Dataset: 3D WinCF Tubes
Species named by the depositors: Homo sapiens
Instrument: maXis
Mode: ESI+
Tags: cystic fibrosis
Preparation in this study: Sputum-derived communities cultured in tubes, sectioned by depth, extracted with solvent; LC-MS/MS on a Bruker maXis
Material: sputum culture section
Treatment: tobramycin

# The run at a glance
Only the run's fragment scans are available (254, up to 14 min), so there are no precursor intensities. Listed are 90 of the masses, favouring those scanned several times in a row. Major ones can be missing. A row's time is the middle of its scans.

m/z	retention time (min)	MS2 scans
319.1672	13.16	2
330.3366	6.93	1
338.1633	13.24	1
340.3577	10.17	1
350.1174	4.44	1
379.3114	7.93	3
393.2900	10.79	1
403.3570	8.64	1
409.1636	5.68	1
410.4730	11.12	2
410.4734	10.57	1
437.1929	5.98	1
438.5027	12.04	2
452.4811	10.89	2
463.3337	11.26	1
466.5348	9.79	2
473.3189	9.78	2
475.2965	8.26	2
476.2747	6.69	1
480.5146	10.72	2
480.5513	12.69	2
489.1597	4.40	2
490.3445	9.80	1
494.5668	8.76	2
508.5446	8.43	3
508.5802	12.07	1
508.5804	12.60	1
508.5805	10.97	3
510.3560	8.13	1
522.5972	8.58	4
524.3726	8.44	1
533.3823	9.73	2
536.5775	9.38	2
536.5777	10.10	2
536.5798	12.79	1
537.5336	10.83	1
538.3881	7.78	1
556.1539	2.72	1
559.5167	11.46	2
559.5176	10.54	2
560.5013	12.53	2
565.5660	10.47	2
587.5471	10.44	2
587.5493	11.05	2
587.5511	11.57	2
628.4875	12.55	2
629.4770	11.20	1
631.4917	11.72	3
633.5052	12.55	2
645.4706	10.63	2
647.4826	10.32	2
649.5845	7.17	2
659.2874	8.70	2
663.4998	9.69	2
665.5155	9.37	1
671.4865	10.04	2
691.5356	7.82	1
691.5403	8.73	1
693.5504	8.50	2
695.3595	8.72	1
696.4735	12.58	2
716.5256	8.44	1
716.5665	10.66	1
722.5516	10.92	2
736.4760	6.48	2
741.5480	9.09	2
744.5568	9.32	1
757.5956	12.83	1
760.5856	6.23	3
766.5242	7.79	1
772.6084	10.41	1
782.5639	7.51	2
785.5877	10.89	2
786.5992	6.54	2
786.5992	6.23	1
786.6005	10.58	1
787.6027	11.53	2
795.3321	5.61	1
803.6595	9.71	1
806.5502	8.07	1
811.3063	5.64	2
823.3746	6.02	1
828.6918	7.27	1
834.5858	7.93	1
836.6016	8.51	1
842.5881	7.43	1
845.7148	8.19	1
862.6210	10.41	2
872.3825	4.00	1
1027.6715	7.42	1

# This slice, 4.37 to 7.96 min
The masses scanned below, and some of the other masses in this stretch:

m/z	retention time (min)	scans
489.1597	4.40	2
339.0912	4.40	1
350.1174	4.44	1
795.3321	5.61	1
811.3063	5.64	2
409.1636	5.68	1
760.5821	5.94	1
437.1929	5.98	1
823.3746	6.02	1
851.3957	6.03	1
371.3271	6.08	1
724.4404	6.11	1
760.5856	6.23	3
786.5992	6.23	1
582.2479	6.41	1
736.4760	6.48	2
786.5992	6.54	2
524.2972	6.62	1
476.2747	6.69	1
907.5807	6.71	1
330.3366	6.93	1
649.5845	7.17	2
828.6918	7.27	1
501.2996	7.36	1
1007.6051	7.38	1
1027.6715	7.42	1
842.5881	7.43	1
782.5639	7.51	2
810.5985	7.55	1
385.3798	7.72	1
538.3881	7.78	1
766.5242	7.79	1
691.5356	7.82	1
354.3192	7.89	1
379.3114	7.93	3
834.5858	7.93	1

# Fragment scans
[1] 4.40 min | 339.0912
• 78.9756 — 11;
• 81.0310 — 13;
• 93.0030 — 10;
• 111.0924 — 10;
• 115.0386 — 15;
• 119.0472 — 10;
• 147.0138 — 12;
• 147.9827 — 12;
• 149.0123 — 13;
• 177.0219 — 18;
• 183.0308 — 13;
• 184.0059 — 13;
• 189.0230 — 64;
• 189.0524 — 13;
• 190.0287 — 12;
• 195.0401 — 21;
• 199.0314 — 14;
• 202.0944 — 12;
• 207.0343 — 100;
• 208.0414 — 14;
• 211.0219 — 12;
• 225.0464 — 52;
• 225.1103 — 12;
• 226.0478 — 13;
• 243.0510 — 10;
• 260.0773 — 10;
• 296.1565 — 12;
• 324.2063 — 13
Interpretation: By mass alone: 115.0386 C5H7O3+, 111.0924 C6H11N2+.

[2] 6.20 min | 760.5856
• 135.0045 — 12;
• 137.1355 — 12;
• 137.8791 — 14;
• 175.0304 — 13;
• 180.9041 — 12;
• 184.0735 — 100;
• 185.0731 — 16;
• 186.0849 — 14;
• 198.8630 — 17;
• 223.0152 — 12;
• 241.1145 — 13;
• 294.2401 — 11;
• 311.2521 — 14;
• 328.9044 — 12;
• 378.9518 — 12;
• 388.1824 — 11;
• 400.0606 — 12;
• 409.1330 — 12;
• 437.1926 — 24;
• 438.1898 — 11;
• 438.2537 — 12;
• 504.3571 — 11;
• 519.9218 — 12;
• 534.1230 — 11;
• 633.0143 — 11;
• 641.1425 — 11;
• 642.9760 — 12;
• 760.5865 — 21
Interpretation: PC 34:1, C42H82NO8P, [M+H]+; phosphatidylcholine by its class-specific fragments. Only the total of carbons and double bonds is known.
Peak formulas, by exact mass:
- 294.2401 C18H32NO2+
- 760.5865 C42H83NO8P+ (precursor)

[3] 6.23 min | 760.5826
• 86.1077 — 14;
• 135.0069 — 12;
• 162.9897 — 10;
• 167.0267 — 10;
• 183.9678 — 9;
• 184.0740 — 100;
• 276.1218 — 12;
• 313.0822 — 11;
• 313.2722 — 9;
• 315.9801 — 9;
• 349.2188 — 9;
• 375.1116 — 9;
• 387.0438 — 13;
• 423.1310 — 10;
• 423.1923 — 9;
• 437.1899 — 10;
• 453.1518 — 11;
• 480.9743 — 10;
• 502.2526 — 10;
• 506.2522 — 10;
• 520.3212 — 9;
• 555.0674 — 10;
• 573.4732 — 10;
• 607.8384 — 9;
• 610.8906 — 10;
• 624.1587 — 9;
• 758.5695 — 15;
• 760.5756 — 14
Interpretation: PC 34:1, C42H82NO8P, [M+H]+; phosphatidylcholine by its class-specific fragments. Only the total of carbons and double bonds is known.
Peak formulas, by exact mass:
- 313.2722 C19H37O3+

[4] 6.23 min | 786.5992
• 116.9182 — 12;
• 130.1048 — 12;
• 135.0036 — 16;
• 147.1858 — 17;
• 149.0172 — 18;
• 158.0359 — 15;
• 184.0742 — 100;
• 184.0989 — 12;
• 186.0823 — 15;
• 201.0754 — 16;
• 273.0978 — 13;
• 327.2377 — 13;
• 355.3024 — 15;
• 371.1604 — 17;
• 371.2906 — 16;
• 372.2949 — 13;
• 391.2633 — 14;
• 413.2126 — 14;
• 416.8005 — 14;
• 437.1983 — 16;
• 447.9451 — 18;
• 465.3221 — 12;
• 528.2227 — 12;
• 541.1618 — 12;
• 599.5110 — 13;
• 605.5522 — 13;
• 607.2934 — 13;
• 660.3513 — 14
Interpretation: Level 3: PC 36:2 | C44H84NO8P | [M+H]+. Sum composition; the individual chains are not resolved.
Peak formulas, by exact mass:
- 201.0754 C9H13O5+
- 371.2906 C25H39O2+
- 391.2633 C27H35O2+
- 599.5110 C36H72O4P+
- 605.5522 C39H73O4+

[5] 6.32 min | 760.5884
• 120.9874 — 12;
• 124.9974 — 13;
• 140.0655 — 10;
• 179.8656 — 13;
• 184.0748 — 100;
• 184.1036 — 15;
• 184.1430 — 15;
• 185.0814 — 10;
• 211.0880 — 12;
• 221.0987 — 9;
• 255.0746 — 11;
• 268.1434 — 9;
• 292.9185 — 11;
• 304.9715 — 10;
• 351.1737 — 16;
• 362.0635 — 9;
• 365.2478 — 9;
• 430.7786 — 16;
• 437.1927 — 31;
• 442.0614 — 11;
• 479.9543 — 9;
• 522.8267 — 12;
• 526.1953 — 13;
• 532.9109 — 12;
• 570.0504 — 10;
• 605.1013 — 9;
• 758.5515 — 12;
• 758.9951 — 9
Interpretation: Fragments are those of a phosphatidylcholine. Mass fits PC 34:1, C42H82NO8P, as [M+H]+.
Peak formulas, by exact mass:
- 185.0814 C9H13O4+
- 365.2478 C25H33O2+

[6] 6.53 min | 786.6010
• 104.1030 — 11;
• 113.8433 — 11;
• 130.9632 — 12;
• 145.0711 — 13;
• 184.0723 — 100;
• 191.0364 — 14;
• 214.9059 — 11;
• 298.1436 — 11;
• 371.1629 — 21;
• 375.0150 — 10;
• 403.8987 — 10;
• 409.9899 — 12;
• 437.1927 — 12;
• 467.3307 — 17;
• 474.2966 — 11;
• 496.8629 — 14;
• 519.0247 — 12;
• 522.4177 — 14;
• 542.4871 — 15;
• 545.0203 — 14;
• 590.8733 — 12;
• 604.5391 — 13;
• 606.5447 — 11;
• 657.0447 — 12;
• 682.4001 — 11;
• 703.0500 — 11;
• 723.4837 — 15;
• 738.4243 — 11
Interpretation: Fragments are those of a phosphatidylcholine. Mass fits PC 36:2, C44H84NO8P, as [M+H]+.
Peak formulas, by exact mass:
- 298.1436 C18H20NO3+
- 467.3307 C27H48O4P+
- 474.2966 C24H45NO6P+
- 606.5447 C38H72NO4+

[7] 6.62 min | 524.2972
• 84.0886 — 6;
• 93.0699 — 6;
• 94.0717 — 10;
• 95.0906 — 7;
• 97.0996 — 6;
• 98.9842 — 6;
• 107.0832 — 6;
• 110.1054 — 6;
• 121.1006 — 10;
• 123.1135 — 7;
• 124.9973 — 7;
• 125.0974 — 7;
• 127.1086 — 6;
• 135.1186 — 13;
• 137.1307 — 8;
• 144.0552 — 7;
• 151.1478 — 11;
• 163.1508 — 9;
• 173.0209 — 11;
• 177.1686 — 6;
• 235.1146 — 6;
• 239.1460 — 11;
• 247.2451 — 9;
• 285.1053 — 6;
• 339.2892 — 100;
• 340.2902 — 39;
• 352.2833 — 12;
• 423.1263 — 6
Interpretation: Likely the lipid LPS 18:1 (C24H46NO9P, [M+H]+). (p = 0.74).
Peak formulas, by exact mass:
- 93.0699 C7H9+
- 97.0996 C7H13+
- 98.9842 H4O4P+
- 121.1006 C9H13+
- 137.1307 C10H17+
- 151.1478 C11H19+
- 173.0209 C3H10O6P+
- 239.1460 C10H23O6+
- 339.2892 C21H39O3+
- 352.2833 C21H38NO3+

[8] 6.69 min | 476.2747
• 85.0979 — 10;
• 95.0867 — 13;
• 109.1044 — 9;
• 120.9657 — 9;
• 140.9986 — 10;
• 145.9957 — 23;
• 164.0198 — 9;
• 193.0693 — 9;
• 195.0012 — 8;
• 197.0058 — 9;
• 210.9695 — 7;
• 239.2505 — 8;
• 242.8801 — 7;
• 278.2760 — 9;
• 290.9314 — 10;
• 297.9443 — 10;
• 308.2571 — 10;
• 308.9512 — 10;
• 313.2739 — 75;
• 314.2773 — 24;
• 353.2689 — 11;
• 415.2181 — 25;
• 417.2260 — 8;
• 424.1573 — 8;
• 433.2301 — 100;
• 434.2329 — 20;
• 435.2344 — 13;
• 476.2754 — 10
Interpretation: Likely the lipid LPE 16:0 (C21H44NO7P, [M+Na]+). (p = 0.81).
Peak formulas, by exact mass:
- 195.0012 C3H9NaO6P+
- 313.2739 C19H37O3+
- 415.2181 C19H37NaO6P+ (C2H7NO lost)
- 433.2301 C19H39NaO7P+ (C2H5N lost)
- 476.2754 C21H44NNaO7P+ (precursor)

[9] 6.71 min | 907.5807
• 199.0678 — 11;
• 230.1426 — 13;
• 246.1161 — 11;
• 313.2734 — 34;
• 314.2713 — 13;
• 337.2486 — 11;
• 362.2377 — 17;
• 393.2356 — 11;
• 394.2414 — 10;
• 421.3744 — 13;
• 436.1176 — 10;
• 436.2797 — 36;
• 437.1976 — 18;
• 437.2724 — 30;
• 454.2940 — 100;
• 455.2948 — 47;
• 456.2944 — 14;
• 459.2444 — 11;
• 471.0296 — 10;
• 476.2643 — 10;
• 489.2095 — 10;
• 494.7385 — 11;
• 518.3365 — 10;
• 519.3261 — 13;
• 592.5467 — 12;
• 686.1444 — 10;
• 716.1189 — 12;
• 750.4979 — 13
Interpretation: Elutes with scan 8, and together they fit one molecule, C21H44NO7P, as [M+Na]+ there and [2M+H]+ here. That would make the ion C42H89N2O14P2+.
Peak formulas, by exact mass:
- 518.3365 C23H54NO7P2+
- 592.5467 C41H70NO+

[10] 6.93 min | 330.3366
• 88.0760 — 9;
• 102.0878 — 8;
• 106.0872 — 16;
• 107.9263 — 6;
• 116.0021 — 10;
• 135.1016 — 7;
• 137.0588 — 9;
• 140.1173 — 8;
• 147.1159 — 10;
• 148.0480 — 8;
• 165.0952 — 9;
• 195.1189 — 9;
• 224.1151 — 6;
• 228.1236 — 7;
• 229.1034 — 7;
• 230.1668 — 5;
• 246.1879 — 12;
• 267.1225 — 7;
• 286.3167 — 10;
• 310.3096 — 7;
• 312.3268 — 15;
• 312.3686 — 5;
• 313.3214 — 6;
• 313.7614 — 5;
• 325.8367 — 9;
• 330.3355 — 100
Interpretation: Best ion formula, uncertain: C20H44NO2+.

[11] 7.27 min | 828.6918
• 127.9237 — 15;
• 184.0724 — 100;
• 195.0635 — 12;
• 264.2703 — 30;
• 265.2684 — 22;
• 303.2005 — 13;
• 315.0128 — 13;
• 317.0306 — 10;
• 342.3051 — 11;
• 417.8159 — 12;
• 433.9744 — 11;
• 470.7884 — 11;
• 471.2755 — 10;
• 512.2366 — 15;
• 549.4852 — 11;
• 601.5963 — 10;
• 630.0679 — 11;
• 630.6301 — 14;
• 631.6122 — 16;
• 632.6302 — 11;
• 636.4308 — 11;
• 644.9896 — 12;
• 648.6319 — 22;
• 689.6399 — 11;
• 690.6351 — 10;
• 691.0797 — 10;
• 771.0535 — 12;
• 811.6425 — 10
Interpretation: Neutral losses: C6H12O6 to 648.6319.

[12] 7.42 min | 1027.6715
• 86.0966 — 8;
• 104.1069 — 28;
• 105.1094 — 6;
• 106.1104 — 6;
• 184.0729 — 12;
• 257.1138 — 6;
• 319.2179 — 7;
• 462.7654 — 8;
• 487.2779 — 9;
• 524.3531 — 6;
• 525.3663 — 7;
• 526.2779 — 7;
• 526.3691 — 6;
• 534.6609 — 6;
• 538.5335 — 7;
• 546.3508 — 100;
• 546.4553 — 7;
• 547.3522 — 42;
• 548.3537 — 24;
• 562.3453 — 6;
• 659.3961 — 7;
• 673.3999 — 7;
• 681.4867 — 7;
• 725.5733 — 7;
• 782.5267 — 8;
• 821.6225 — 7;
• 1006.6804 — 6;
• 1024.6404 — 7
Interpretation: By mass alone: 104.1069 C5H14NO+, 86.0966 C5H12N+. Often a marker: 104.1069 (choline); isomers are possible.

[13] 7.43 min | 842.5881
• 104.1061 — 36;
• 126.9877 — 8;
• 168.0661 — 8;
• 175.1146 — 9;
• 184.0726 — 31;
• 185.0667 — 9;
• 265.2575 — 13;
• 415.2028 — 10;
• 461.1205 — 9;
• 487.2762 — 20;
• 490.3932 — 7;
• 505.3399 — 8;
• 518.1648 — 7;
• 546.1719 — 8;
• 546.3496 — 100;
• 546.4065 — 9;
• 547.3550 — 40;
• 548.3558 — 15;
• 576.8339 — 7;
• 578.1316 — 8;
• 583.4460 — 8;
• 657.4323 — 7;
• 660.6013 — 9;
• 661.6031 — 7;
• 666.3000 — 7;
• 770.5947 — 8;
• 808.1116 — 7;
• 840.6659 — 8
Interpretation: A weak lead: PC 38:4;O2, C46H84NO10P, [M+H]+. (p = 0.57).
Peak formulas, by exact mass:
- 104.1061 C5H14NO+
- 168.0661 C8H10NO3+
- 505.3399 C30H50O4P+
- 546.4065 C33H57NO3P+
- 583.4460 C34H64O5P+

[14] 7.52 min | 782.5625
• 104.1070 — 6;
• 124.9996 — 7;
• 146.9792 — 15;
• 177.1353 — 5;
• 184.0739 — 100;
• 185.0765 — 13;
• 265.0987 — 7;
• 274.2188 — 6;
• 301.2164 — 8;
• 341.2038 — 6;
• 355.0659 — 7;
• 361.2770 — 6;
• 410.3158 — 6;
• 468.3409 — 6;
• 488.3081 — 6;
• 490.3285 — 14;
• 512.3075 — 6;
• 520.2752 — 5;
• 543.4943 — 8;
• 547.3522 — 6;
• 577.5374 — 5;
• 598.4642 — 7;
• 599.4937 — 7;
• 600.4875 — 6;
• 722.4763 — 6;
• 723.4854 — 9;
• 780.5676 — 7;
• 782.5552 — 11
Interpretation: Likely the lipid PC 36:4 (C44H80NO8P, [M+H]+). This scan alone may not settle the call. (p = 0.82).
Peak formulas, by exact mass:
- 104.1070 C5H14NO+
- 124.9996 C2H6O4P+
- 301.2164 C20H29O2+
- 468.3409 C23H51NO6P+
- 488.3081 C25H47NO6P+
- 490.3285 C25H49NO6P+
- 512.3075 C27H47NO6P+
- 543.4943 C33H67O5+
- 577.5374 C41H69O+

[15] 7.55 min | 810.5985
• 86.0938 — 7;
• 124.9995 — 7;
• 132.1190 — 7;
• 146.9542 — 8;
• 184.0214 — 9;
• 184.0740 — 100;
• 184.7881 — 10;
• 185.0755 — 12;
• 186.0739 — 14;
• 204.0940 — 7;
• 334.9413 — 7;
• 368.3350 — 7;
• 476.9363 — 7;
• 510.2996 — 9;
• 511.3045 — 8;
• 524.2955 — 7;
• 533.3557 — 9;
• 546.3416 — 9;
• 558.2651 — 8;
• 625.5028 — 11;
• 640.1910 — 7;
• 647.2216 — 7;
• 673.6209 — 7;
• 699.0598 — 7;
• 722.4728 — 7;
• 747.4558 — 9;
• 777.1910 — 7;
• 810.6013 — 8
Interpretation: Likely the lipid PC 38:4 (C46H84NO8P, [M+H]+). (p = 0.83).
Peak formulas, by exact mass:
- 124.9995 C2H6O4P+
- 186.0739 C8H12NO4+
- 510.2996 C27H45NO6P+
- 533.3557 C28H54O7P+
- 810.6013 C46H85NO8P+ (precursor)

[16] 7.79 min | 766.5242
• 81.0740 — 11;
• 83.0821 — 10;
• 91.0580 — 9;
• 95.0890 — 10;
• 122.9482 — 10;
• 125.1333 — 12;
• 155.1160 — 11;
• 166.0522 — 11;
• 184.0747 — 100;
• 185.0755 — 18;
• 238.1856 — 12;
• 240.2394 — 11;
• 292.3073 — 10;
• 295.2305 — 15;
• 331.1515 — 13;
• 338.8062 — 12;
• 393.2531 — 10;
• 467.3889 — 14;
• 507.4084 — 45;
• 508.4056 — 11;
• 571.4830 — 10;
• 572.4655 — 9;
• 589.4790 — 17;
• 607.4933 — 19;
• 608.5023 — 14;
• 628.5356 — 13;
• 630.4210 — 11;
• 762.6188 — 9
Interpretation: By mass alone: 125.1333 C9H17+.

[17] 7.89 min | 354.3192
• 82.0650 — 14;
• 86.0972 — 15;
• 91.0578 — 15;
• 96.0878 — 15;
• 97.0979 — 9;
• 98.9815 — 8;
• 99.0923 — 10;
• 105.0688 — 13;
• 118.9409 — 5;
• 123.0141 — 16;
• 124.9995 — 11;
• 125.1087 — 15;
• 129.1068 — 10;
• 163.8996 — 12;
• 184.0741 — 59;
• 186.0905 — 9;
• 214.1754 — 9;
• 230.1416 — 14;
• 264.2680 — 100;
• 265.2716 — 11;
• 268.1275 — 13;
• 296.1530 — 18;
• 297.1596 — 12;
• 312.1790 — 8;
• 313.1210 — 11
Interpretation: By mass alone: 99.0923 C5H11N2+, 86.0972 C5H12N+, 82.0650 C5H8N+.

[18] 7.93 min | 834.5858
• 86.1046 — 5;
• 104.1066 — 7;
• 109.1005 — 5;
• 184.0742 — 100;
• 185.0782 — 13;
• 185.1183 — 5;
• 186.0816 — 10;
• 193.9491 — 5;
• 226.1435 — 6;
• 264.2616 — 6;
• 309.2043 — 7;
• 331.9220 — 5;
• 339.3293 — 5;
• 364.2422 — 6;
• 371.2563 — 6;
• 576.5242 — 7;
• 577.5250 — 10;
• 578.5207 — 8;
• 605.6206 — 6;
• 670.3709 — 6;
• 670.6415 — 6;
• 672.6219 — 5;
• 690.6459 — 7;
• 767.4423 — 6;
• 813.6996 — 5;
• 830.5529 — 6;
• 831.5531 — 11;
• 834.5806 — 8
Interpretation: A weak lead: PC 36:2;O3, C44H84NO11P, [M+H]+. This scan alone may not settle the call. (p = 0.55).
Peak formulas, by exact mass:
- 104.1066 C5H14NO+
- 109.1005 C8H13+
- 193.9491 C3HNO7P+
- 226.1435 C12H20NO3+
- 309.2043 C18H29O4+
- 577.5250 C34H74O4P+
- 578.5207 C33H73NO4P+
- 605.6206 C41H81O2+
- 834.5806 C44H85NO11P+ (precursor)

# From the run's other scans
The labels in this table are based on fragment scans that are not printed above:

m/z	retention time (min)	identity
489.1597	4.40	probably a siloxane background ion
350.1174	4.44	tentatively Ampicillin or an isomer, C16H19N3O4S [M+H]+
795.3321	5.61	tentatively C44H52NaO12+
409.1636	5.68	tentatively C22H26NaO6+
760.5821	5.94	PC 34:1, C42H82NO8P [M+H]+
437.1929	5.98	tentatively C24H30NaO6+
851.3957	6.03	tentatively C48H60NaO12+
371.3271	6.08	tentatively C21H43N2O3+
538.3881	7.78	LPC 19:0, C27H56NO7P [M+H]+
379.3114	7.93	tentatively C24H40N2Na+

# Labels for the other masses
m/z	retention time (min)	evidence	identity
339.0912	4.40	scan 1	unknown
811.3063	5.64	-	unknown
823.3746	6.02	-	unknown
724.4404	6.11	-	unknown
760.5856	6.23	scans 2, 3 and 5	PC 34:1, C42H82NO8P [M+H]+
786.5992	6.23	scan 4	PC 36:2, C44H84NO8P [M+H]+
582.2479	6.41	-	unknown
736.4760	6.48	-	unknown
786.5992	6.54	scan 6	PC 36:2, C44H84NO8P [M+H]+
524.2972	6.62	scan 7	likely LPS 18:1, C24H46NO9P [M+H]+
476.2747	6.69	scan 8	likely LPE 16:0, C21H44NO7P [M+Na]+
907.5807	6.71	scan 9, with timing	probably [2M+H]+ of the molecule that gives 476.2747 (likely LPE 16:0)
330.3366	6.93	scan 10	tentatively C20H44NO2+
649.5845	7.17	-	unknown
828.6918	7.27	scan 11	unknown
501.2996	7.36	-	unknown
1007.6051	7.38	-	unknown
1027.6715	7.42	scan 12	unknown
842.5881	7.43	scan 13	tentatively PC 38:4;O2, C46H84NO10P [M+H]+
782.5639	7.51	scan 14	likely PC 36:4, C44H80NO8P [M+H]+
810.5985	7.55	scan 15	likely PC 38:4, C46H84NO8P [M+H]+
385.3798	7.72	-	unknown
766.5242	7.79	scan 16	unknown
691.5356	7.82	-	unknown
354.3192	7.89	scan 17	unknown
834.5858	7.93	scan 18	tentatively PC 36:2;O3, C44H84NO11P [M+H]+

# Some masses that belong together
- At 6.69 min, 2 masses probably come from one molecule, likely LPE 16:0 (C21H44NO7P): 476.2747 [M+Na]+ and 907.5807 [2M+H]+.